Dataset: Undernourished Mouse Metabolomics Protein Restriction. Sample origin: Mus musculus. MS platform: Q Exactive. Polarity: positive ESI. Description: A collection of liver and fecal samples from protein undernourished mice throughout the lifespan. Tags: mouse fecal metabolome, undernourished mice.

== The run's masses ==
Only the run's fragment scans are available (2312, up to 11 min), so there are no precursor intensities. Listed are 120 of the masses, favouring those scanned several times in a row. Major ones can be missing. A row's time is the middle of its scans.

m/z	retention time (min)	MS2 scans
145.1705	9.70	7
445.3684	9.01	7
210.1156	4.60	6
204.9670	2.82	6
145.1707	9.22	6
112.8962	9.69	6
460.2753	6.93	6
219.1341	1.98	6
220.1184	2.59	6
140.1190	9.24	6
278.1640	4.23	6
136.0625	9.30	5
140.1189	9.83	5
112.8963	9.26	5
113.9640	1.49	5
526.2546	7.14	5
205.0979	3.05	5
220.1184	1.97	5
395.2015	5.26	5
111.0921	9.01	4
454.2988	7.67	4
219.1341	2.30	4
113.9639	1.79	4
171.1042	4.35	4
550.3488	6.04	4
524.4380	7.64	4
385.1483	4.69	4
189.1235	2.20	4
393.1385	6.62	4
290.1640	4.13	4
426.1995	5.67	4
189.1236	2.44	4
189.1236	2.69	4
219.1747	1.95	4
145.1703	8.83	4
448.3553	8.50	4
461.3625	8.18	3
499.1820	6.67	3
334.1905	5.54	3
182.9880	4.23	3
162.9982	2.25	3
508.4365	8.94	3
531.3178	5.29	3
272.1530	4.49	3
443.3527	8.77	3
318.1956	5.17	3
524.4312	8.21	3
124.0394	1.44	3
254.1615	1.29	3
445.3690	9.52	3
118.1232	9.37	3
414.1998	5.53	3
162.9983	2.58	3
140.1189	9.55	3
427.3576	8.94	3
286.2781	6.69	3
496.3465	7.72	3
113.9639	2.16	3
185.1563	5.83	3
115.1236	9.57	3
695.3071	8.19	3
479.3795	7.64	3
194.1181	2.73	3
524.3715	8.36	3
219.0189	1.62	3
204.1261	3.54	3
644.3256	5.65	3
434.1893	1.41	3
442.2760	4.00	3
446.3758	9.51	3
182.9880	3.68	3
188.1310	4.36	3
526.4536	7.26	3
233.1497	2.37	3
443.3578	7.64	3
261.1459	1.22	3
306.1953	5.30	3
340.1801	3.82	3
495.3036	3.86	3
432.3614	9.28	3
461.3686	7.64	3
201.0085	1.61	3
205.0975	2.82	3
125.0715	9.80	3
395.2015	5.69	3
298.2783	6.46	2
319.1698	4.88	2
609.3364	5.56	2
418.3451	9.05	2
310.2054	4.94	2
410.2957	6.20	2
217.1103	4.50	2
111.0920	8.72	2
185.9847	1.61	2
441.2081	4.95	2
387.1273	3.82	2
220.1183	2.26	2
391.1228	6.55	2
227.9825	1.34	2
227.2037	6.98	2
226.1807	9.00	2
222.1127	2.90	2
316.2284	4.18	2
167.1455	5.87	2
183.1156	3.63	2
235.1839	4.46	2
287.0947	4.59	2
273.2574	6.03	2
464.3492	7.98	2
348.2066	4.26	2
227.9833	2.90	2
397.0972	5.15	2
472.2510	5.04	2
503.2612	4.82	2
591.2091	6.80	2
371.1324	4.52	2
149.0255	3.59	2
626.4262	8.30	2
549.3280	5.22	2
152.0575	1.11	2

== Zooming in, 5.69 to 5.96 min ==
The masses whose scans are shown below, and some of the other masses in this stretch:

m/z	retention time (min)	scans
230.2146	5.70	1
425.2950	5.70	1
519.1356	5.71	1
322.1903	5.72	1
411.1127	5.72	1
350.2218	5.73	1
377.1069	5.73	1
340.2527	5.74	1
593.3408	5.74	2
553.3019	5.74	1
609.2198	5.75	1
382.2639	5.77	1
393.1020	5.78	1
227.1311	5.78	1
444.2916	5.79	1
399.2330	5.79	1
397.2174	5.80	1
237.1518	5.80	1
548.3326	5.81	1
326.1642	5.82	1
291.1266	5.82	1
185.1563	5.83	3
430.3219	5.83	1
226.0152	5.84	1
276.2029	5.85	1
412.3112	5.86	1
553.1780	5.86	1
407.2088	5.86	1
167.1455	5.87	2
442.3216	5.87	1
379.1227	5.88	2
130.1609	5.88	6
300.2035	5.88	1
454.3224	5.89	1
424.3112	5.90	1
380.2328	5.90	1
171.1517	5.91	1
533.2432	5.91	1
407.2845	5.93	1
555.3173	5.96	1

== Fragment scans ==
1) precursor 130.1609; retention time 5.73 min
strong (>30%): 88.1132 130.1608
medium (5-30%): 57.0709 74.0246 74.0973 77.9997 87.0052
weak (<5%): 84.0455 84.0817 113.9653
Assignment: Tentative composition C8H20N+. Estimated probability 0.90. Likely class: Organonitrogen compounds. A better scan would help confirm this.
Peaks: m/z 57.0709 C4H9+ loss of C4H11N; m/z 74.0973 C4H12N+ loss of C4H8; m/z 88.1132 C5H14N+ loss of C3H6; m/z 130.1608 C8H20N+ (precursor)

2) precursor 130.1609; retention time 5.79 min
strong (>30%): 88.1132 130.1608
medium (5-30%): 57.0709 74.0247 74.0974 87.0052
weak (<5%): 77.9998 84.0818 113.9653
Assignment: The ion is C8H20N+. Estimated probability 0.95. Likely class: Organonitrogen compounds. A better scan would help confirm this.
Peaks: m/z 57.0709 C4H9+ loss of C4H11N; m/z 74.0974 C4H12N+ loss of C4H8; m/z 88.1132 C5H14N+ loss of C3H6; m/z 130.1608 C8H20N+ (precursor)

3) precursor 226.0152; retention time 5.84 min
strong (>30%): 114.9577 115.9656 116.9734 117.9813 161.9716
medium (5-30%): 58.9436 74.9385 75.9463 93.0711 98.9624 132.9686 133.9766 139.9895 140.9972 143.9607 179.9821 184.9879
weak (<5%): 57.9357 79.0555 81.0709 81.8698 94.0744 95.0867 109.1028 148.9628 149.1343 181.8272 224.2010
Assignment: Reads as inorganic or metal-containing ion. Estimated probability 0.80.

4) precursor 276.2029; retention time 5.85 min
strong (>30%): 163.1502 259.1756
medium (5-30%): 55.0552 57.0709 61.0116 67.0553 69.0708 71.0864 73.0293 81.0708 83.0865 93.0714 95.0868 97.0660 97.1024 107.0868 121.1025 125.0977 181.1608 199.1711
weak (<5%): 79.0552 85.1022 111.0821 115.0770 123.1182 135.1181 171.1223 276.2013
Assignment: Tentative composition C14H30NO2S+. A better scan would help confirm this. Estimated probability 0.67.
Peaks: m/z 55.0552 C4H7+; m/z 57.0709 C4H9+; m/z 61.0116 C2H5S+; m/z 67.0553 C5H7+; m/z 69.0708 C5H9+; m/z 71.0864 C5H11+; m/z 73.0293 C3H5O2+; m/z 81.0708 C6H9+; m/z 83.0865 C6H11+ loss of C8H19NO2S; m/z 93.0714 C7H9+; m/z 95.0868 C7H11+; m/z 97.0660 C6H9O+; m/z 97.1024 C7H13+ loss of C7H17NO2S; m/z 107.0868 C8H11+; m/z 111.0821 C7H11O+; m/z 115.0770 C6H11O2+ loss of C8H19NS; m/z 121.1025 C9H13+; m/z 125.0977 C8H13O+; m/z 163.1502 C12H19+; m/z 181.1608 C12H21O+; m/z 199.1711 C12H23O2+ loss of C2H7NS; m/z 259.1756 C14H27O2S+ loss of NH3; m/z 276.2013 C14H30NO2S+ (precursor)
Possible structures for C14H26O2S [M+NH4]+ (probability): CCCCCCCCCC1CC(=O)OCCS1 (in silico) (10%); other (90%)

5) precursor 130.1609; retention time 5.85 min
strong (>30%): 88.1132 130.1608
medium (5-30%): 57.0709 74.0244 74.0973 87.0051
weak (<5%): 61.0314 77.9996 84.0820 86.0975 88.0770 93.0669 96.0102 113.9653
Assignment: The ion is C8H20N+. A better scan would help confirm this. Estimated probability 0.92.
Peaks: m/z 57.0709 C4H9+ loss of C4H11N; m/z 74.0973 C4H12N+ loss of C4H8; m/z 88.1132 C5H14N+ loss of C3H6; m/z 130.1608 C8H20N+ (precursor)

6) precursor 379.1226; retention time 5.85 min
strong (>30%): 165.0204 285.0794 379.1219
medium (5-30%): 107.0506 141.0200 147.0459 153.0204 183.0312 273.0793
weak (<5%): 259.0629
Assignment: Tentative composition C22H19O6+. A better scan would help confirm this.

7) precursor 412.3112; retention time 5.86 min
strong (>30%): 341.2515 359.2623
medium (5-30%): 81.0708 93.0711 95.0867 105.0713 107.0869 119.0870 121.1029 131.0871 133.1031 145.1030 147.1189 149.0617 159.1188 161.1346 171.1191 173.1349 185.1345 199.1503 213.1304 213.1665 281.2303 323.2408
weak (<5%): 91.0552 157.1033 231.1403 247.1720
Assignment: Likely Norcholic acid, CC(CC(=O)O)C1CCC2C3C(O)CC4CC(O)CCC4(C)C3CC(O)C12C or a close isomer (C23H38O5, [M+NH4]+). Estimated probability 0.70. Likely class: Steroids and steroid derivatives. A better scan would help confirm this.
Peaks: m/z 81.0708 C6H9+; m/z 91.0552 C7H7+; m/z 93.0711 C7H9+; m/z 95.0867 C7H11+; m/z 105.0713 C8H9+; m/z 107.0869 C8H11+; m/z 119.0870 C9H11+; m/z 121.1029 C9H13+; m/z 131.0871 C10H11+; m/z 133.1031 C10H13+; m/z 145.1030 C11H13+; m/z 147.1189 C11H15+; m/z 149.0617 C9H9O2+; m/z 157.1033 C12H13+; m/z 159.1188 C12H15+; m/z 185.1345 C14H17+; m/z 199.1503 C15H19+; m/z 213.1665 C16H21+; m/z 323.2408 C23H31O+; m/z 341.2515 C23H33O2+; m/z 359.2623 C23H35O3+ loss of 2 H2O + NH3
Possible structures for C23H38O5 [M+NH4]+ (probability): Norcholic acid, CC(CC(=O)O)C1CCC2C3C(O)CC4CC(O)CCC4(C)C3CC(O)C12C (11%); CC(CCC(=O)O)C1CCC2C1C(O)CC1C2C(O)CC2CC(O)CCC21C (5%); Noravicholic acid, CC(CC(=O)O)C1C(O)CC2C3C(O)CC4CC(O)CCC4(C)C3CCC21C (3%); CC(CCC(=O)O)C1CCC2C3C(O)CC4CC(O)CCC4C3CC(O)C12C (3%); CC12CCC(O)CC1CC(O)C1C2CC(O)C2(C)C(CCCC(=O)O)CCC12 (3%); other (75%)

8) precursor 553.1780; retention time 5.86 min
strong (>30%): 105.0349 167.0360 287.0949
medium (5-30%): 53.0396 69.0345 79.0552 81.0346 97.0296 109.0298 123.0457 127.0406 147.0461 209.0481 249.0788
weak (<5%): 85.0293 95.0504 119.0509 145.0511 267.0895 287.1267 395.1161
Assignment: Tentative composition C29H29O11+. A better scan would help confirm this. Estimated probability 0.64.
Peaks: m/z 53.0396 C4H5+; m/z 69.0345 C4H5O+; m/z 79.0552 C6H7+; m/z 81.0346 C5H5O+; m/z 95.0504 C6H7O+; m/z 97.0296 C5H5O2+; m/z 105.0349 C7H5O+; m/z 109.0298 C6H5O2+; m/z 119.0509 C8H7O+; m/z 123.0457 C7H7O2+; m/z 127.0406 C6H7O3+; m/z 147.0461 C9H7O2+; m/z 167.0360 C8H7O4+; m/z 249.0788 C13H13O5+; m/z 395.1161 C22H19O7+ loss of C7H10O4

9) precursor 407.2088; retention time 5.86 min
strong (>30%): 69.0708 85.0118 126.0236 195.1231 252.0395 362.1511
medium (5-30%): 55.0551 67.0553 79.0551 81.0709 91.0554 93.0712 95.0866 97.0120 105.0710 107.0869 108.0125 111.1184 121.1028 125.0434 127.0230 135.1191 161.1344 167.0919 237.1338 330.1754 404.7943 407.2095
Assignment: Tentative composition C18H35N2O4S2+. A better scan would help confirm this. Estimated probability 0.63.
Peaks: m/z 55.0551 C4H7+; m/z 67.0553 C5H7+; m/z 69.0708 C5H9+; m/z 79.0551 C6H7+; m/z 81.0709 C6H9+; m/z 85.0118 C4H5S+; m/z 91.0554 C7H7+; m/z 93.0712 C7H9+; m/z 95.0866 C7H11+; m/z 97.0120 C5H5S+; m/z 105.0710 C8H9+; m/z 107.0869 C8H11+; m/z 108.0125 C2H6NO2S+; m/z 111.1184 C8H15+; m/z 121.1028 C9H13+; m/z 125.0434 C7H9S+; m/z 126.0236 C2H8NO3S+; m/z 127.0230 C6H7OS+; m/z 330.1754 C16H28NO4S+ loss of C2H7NS

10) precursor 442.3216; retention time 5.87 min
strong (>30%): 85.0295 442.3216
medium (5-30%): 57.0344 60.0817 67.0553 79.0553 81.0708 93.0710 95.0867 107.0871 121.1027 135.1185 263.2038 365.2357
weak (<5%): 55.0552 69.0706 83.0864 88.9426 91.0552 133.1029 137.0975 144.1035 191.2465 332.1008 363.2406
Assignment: Tentatively the lipid CAR 17:2;O2 (C24H43NO6, [M+H]+). Estimated probability 0.88.
Peaks: m/z 55.0552 C4H7+; m/z 57.0344 C3H5O+; m/z 60.0817 C3H10N+; m/z 67.0553 C5H7+; m/z 79.0553 C6H7+; m/z 81.0708 C6H9+; m/z 85.0295 C4H5O2+; m/z 93.0710 C7H9+; m/z 95.0867 C7H11+; m/z 107.0871 C8H11+; m/z 121.1027 C9H13+; m/z 133.1029 C10H13+; m/z 135.1185 C10H15+; m/z 144.1035 C7H14NO2+; m/z 263.2038 C17H27O2+ loss of C7H17NO4; m/z 365.2357 C21H33O5+; m/z 442.3216 C24H44NO6+ (precursor)

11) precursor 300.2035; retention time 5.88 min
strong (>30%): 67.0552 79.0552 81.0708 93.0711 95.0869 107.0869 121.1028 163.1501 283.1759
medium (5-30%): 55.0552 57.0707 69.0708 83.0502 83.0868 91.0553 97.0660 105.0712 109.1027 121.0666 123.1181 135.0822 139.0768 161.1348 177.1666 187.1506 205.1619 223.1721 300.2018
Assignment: Tentative composition C16H30NO2S+. A better scan would help confirm this. Estimated probability 0.82.
Peaks: m/z 55.0552 C4H7+; m/z 57.0707 C4H9+; m/z 67.0552 C5H7+; m/z 69.0708 C5H9+; m/z 79.0552 C6H7+; m/z 81.0708 C6H9+; m/z 83.0502 C5H7O+; m/z 83.0868 C6H11+; m/z 91.0553 C7H7+; m/z 93.0711 C7H9+; m/z 95.0869 C7H11+; m/z 97.0660 C6H9O+; m/z 105.0712 C8H9+; m/z 107.0869 C8H11+ loss of C8H19NO2S; m/z 109.1027 C8H13+ loss of C8H17NO2S; m/z 121.1028 C9H13+ loss of C7H17NO2S; m/z 123.1181 C9H15+ loss of C7H15NO2S; m/z 139.0768 C8H11O2+ loss of C8H19NS; m/z 161.1348 C9H21S+ loss of C7H9NO2; m/z 163.1501 C12H19+ loss of C4H11NO2S; m/z 205.1619 C11H25OS+ loss of C5H5NO; m/z 223.1721 C14H23O2+ loss of C2H7NS; m/z 283.1759 C16H27O2S+ loss of NH3; m/z 300.2018 C16H30NO2S+ (precursor)

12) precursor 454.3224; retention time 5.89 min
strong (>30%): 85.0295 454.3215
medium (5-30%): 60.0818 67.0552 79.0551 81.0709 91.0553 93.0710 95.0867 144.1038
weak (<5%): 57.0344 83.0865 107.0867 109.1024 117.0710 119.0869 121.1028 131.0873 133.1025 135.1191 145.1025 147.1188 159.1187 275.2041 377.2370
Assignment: Tentatively the lipid CAR 18:3;O2 (C25H43NO6, [M+H]+). A better scan would help confirm this. Estimated probability 0.52.
Peaks: m/z 57.0344 C3H5O+; m/z 60.0818 C3H10N+; m/z 67.0552 C5H7+; m/z 79.0551 C6H7+; m/z 81.0709 C6H9+; m/z 85.0295 C4H5O2+; m/z 91.0553 C7H7+; m/z 93.0710 C7H9+; m/z 95.0867 C7H11+; m/z 107.0867 C8H11+; m/z 109.1024 C8H13+; m/z 119.0869 C9H11+; m/z 121.1028 C9H13+; m/z 131.0873 C10H11+; m/z 133.1025 C10H13+; m/z 144.1038 C7H14NO2+; m/z 275.2041 C18H27O2+ loss of C7H17NO4; m/z 454.3215 C25H44NO6+ (precursor)

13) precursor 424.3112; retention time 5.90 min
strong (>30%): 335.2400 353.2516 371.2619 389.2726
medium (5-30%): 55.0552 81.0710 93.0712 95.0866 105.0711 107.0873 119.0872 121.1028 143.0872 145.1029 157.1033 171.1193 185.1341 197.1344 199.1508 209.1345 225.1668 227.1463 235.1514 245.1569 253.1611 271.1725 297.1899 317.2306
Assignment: [M+NH4]+ of C24H38O5; best candidate, uncertain: 3-Dehydrocholic acid, CC(CCC(=O)O)C1CCC2C3C(O)CC4CC(=O)CCC4(C)C3CC(O)C12C. Estimated probability 0.51. Likely class: Steroids and steroid derivatives. A better scan would help confirm this.
Peaks: m/z 55.0552 C4H7+; m/z 81.0710 C6H9+; m/z 93.0712 C7H9+; m/z 95.0866 C7H11+; m/z 105.0711 C8H9+; m/z 107.0873 C8H11+; m/z 119.0872 C9H11+; m/z 121.1028 C9H13+; m/z 143.0872 C11H11+; m/z 145.1029 C11H13+; m/z 185.1341 C14H17+; m/z 197.1344 C15H17+; m/z 209.1345 C16H17+; m/z 317.2306 C17H33O5+ loss of C7H9N; m/z 335.2400 C24H31O+; m/z 353.2516 C24H33O2+; m/z 371.2619 C24H35O3+ loss of 2 H2O + NH3; m/z 389.2726 C24H37O4+ loss of H2O + NH3
Possible structures for C24H38O5 [M+NH4]+ (probability): 3-Dehydrocholic acid, CC(CCC(=O)O)C1CCC2C3C(O)CC4CC(=O)CCC4(C)C3CC(O)C12C (51%); 6beta,12alpha-Dihydroxy-3-oxo-5beta-cholan-24-oic Acid, CC(CCC(=O)O)C1CCC2C3CC(O)C4CC(=O)CCC4(C)C3CC(O)C12C (14%); CC(CCC(=O)O)C1CCC2C3CCC4CC(O)CC(=O)C4(C)C3CC(O)C12C (5%); other (30%)

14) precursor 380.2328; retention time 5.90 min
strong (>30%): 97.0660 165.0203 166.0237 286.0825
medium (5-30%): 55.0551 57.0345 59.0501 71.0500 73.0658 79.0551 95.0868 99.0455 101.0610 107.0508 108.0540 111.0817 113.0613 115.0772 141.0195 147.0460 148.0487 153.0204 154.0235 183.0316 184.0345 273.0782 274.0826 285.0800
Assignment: Tentative composition C17H34NO8+. A better scan would help confirm this.

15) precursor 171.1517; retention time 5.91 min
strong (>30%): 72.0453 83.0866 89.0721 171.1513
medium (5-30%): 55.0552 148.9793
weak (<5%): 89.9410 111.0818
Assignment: Likely formula C9H18N2O ([M+H]+, ion C9H19N2O+). Estimated probability 0.90.
Peaks: m/z 55.0552 C4H7+ loss of C5H12N2O; m/z 72.0453 C3H6NO+ loss of C6H13N; m/z 83.0866 C6H11+ loss of C3H8N2O; m/z 89.0721 C3H9N2O+ loss of C6H10; m/z 111.0818 C7H11O+ loss of C2H8N2; m/z 171.1513 C9H19N2O+ (precursor)
Possible structures for C9H18N2O [M+H]+ (probability): 3-Cyclohexyl-1,1-dimethylurea, CN(C)C(=O)NC1CCCCC1 (14%); other (86%)

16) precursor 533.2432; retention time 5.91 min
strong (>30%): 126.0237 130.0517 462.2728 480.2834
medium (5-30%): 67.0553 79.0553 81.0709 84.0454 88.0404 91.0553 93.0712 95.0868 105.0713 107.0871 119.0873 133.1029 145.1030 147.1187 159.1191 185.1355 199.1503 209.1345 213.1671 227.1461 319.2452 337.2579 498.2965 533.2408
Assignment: Precursor loses C12H20O10 to 209.1345. Small ions: 107.0871 C8H11+, 95.0868 C7H11+, 93.0712 C7H9+, 88.0404 C3H6NO2+, 84.0454 C4H6NO+, 81.0709 C6H9+, 79.0553 C6H7+, 67.0553 C5H7+. Commonly read as 84.0454 (glutamate or glutamine fragment), though other structures fit.

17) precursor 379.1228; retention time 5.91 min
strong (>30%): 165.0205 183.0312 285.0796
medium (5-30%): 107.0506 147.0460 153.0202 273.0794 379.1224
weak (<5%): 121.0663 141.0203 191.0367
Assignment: Tentative composition C22H19O6+. A better scan would help confirm this. Some main peaks are unassigned, so the spectrum may be mixed.

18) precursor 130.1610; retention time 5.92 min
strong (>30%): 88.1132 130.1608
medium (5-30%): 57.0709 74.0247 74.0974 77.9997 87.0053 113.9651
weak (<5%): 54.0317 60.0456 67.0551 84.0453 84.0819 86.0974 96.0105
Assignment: Tentative composition C8H20N+. Estimated probability 0.89. Likely class: Organonitrogen compounds. A better scan would help confirm this.
Peaks: m/z 57.0709 C4H9+ loss of C4H11N; m/z 74.0974 C4H12N+ loss of C4H8; m/z 88.1132 C5H14N+ loss of C3H6; m/z 130.1608 C8H20N+ (precursor)

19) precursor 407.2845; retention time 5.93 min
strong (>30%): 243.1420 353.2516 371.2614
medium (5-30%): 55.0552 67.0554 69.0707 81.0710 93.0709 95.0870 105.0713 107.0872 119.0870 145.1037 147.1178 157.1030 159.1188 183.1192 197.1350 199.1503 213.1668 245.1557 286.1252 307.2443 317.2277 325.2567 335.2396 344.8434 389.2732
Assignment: Appears at about the same time as scan 13, and together they fit one molecule, C24H38O5, as [M+NH4]+ there and [M+H]+ here. Going by this scan only: Likely 3-alpha-7-beta-12-keto, CC(CCC(=O)O)C1CCC2C3C(O)CC4CC(O)CCC4(C)C3CC(=O)C12C (C24H38O5, [M+H]+). Estimated probability 0.72. Likely class: Steroids and steroid derivatives.
Peaks: m/z 55.0552 C4H7+; m/z 67.0554 C5H7+; m/z 69.0707 C5H9+; m/z 81.0710 C6H9+; m/z 93.0709 C7H9+; m/z 95.0870 C7H11+; m/z 105.0713 C8H9+; m/z 107.0872 C8H11+; m/z 119.0870 C9H11+; m/z 147.1178 C11H15+; m/z 157.1030 C12H13+; m/z 159.1188 C12H15+; m/z 183.1192 C14H15+; m/z 197.1350 C15H17+; m/z 199.1503 C15H19+; m/z 245.1557 C16H21O2+ loss of C8H18O3; m/z 307.2443 C23H31+; m/z 317.2277 C24H29+; m/z 325.2567 C23H33O+; m/z 335.2396 C24H31O+; m/z 353.2516 C24H33O2+ loss of 3 H2O; m/z 371.2614 C24H35O3+ loss of 2 H2O; m/z 389.2732 C24H37O4+ loss of H2O
Possible structures for C24H38O5 [M+H]+ (probability): 3-alpha-7-beta-12-keto, CC(CCC(=O)O)C1CCC2C3C(O)CC4CC(O)CCC4(C)C3CC(=O)C12C (72%); other (28%)

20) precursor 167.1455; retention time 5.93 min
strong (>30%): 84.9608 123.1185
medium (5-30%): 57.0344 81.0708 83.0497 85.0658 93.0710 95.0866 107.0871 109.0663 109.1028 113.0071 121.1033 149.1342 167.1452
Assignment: Likely formula C11H18O ([M+H]+, ion C11H19O+). Estimated probability 0.82.
Peaks: m/z 57.0344 C3H5O+ loss of C8H14; m/z 81.0708 C6H9+ loss of C5H10O; m/z 83.0497 C5H7O+ loss of C6H12; m/z 85.0658 C5H9O+ loss of C6H10; m/z 93.0710 C7H9+ loss of C4H10O; m/z 95.0866 C7H11+ loss of C4H8O; m/z 107.0871 C8H11+ loss of C3H8O; m/z 109.0663 C7H9O+ loss of C4H10; m/z 109.1028 C8H13+ loss of C3H6O; m/z 123.1185 C9H15+ loss of C2H4O; m/z 149.1342 C11H17+ loss of H2O; m/z 167.1452 C11H19O+ (precursor)
Possible structures for C11H18O [M+H]+ (probability): 2,6,6-Trimethyl-1-cyclohexene-1-acetaldehyde, CC1=C(CC=O)C(C)(C)CCC1 (42%); 2-[(1S)-2,2,4-trimethylcyclohex-3-en-1-yl]acetaldehyde, CC1=CC(C)(C)C(CC=O)CC1 (5%); 2-(1,5,5-trimethylcyclohex-2-en-1-yl)acetaldehyde, CC1(C)CC=CC(C)(CC=O)C1 (4%); other (49%)

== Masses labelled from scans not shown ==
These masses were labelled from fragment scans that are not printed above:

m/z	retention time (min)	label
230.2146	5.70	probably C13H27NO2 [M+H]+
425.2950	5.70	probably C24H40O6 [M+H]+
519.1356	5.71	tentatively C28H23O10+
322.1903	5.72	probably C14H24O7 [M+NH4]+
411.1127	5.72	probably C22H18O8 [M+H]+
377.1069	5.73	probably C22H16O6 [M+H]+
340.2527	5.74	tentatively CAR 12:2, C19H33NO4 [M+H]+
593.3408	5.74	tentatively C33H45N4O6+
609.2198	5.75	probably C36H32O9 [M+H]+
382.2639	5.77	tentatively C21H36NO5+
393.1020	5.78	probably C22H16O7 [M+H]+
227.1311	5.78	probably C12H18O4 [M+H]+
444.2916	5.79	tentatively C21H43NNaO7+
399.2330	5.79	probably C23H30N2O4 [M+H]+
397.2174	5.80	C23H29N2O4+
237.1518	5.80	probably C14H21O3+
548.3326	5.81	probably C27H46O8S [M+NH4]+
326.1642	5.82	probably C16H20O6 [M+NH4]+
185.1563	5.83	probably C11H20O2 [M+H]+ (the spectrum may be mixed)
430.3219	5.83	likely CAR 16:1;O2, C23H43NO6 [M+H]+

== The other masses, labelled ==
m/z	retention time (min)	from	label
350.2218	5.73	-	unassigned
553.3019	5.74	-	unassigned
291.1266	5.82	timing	probably [M+H-H2O]+ of the molecule that gives 326.1642 (C16H20O6)
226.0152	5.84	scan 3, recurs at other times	probably an inorganic or metal-containing ion (perhaps background, or a peak's tail)
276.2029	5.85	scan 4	tentatively C14H30NO2S+
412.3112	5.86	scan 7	likely Norcholic acid or an isomer, C23H38O5 [M+NH4]+
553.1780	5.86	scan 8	tentatively C29H29O11+
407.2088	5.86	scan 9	tentatively C18H35N2O4S2+
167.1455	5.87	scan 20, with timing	probably [M+H-H2O]+ of the molecule that gives 185.1563 (C11H20O2)
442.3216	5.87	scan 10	tentatively CAR 17:2;O2, C24H43NO6 [M+H]+
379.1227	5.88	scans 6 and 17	tentatively C22H19O6+
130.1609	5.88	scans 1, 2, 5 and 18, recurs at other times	tentatively C8H20N+ (perhaps background, or a peak's tail)
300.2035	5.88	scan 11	tentatively C16H30NO2S+
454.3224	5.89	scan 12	tentatively CAR 18:3;O2, C25H43NO6 [M+H]+
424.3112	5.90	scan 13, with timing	tentatively 3-Dehydrocholic acid, C24H38O5 [M+NH4]+, though it may just be [M+NH4]+ of the molecule that gives 407.2845 (likely 3-alpha-7-beta-12-keto)
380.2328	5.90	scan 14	tentatively C17H34NO8+
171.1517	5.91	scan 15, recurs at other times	probably C9H18N2O [M+H]+ (perhaps background, or a peak's tail)
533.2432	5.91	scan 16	unassigned
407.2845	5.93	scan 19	likely 3-alpha-7-beta-12-keto, C24H38O5 [M+H]+
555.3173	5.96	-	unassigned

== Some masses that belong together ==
- At 5.82 min, 2 masses probably come from one molecule, C16H20O6: 326.1642 [M+NH4]+ and 291.1266 [M+H-H2O]+.
- At 5.83 min, 2 masses probably come from one molecule, C11H20O2: 185.1563 [M+H]+ and 167.1455 [M+H-H2O]+.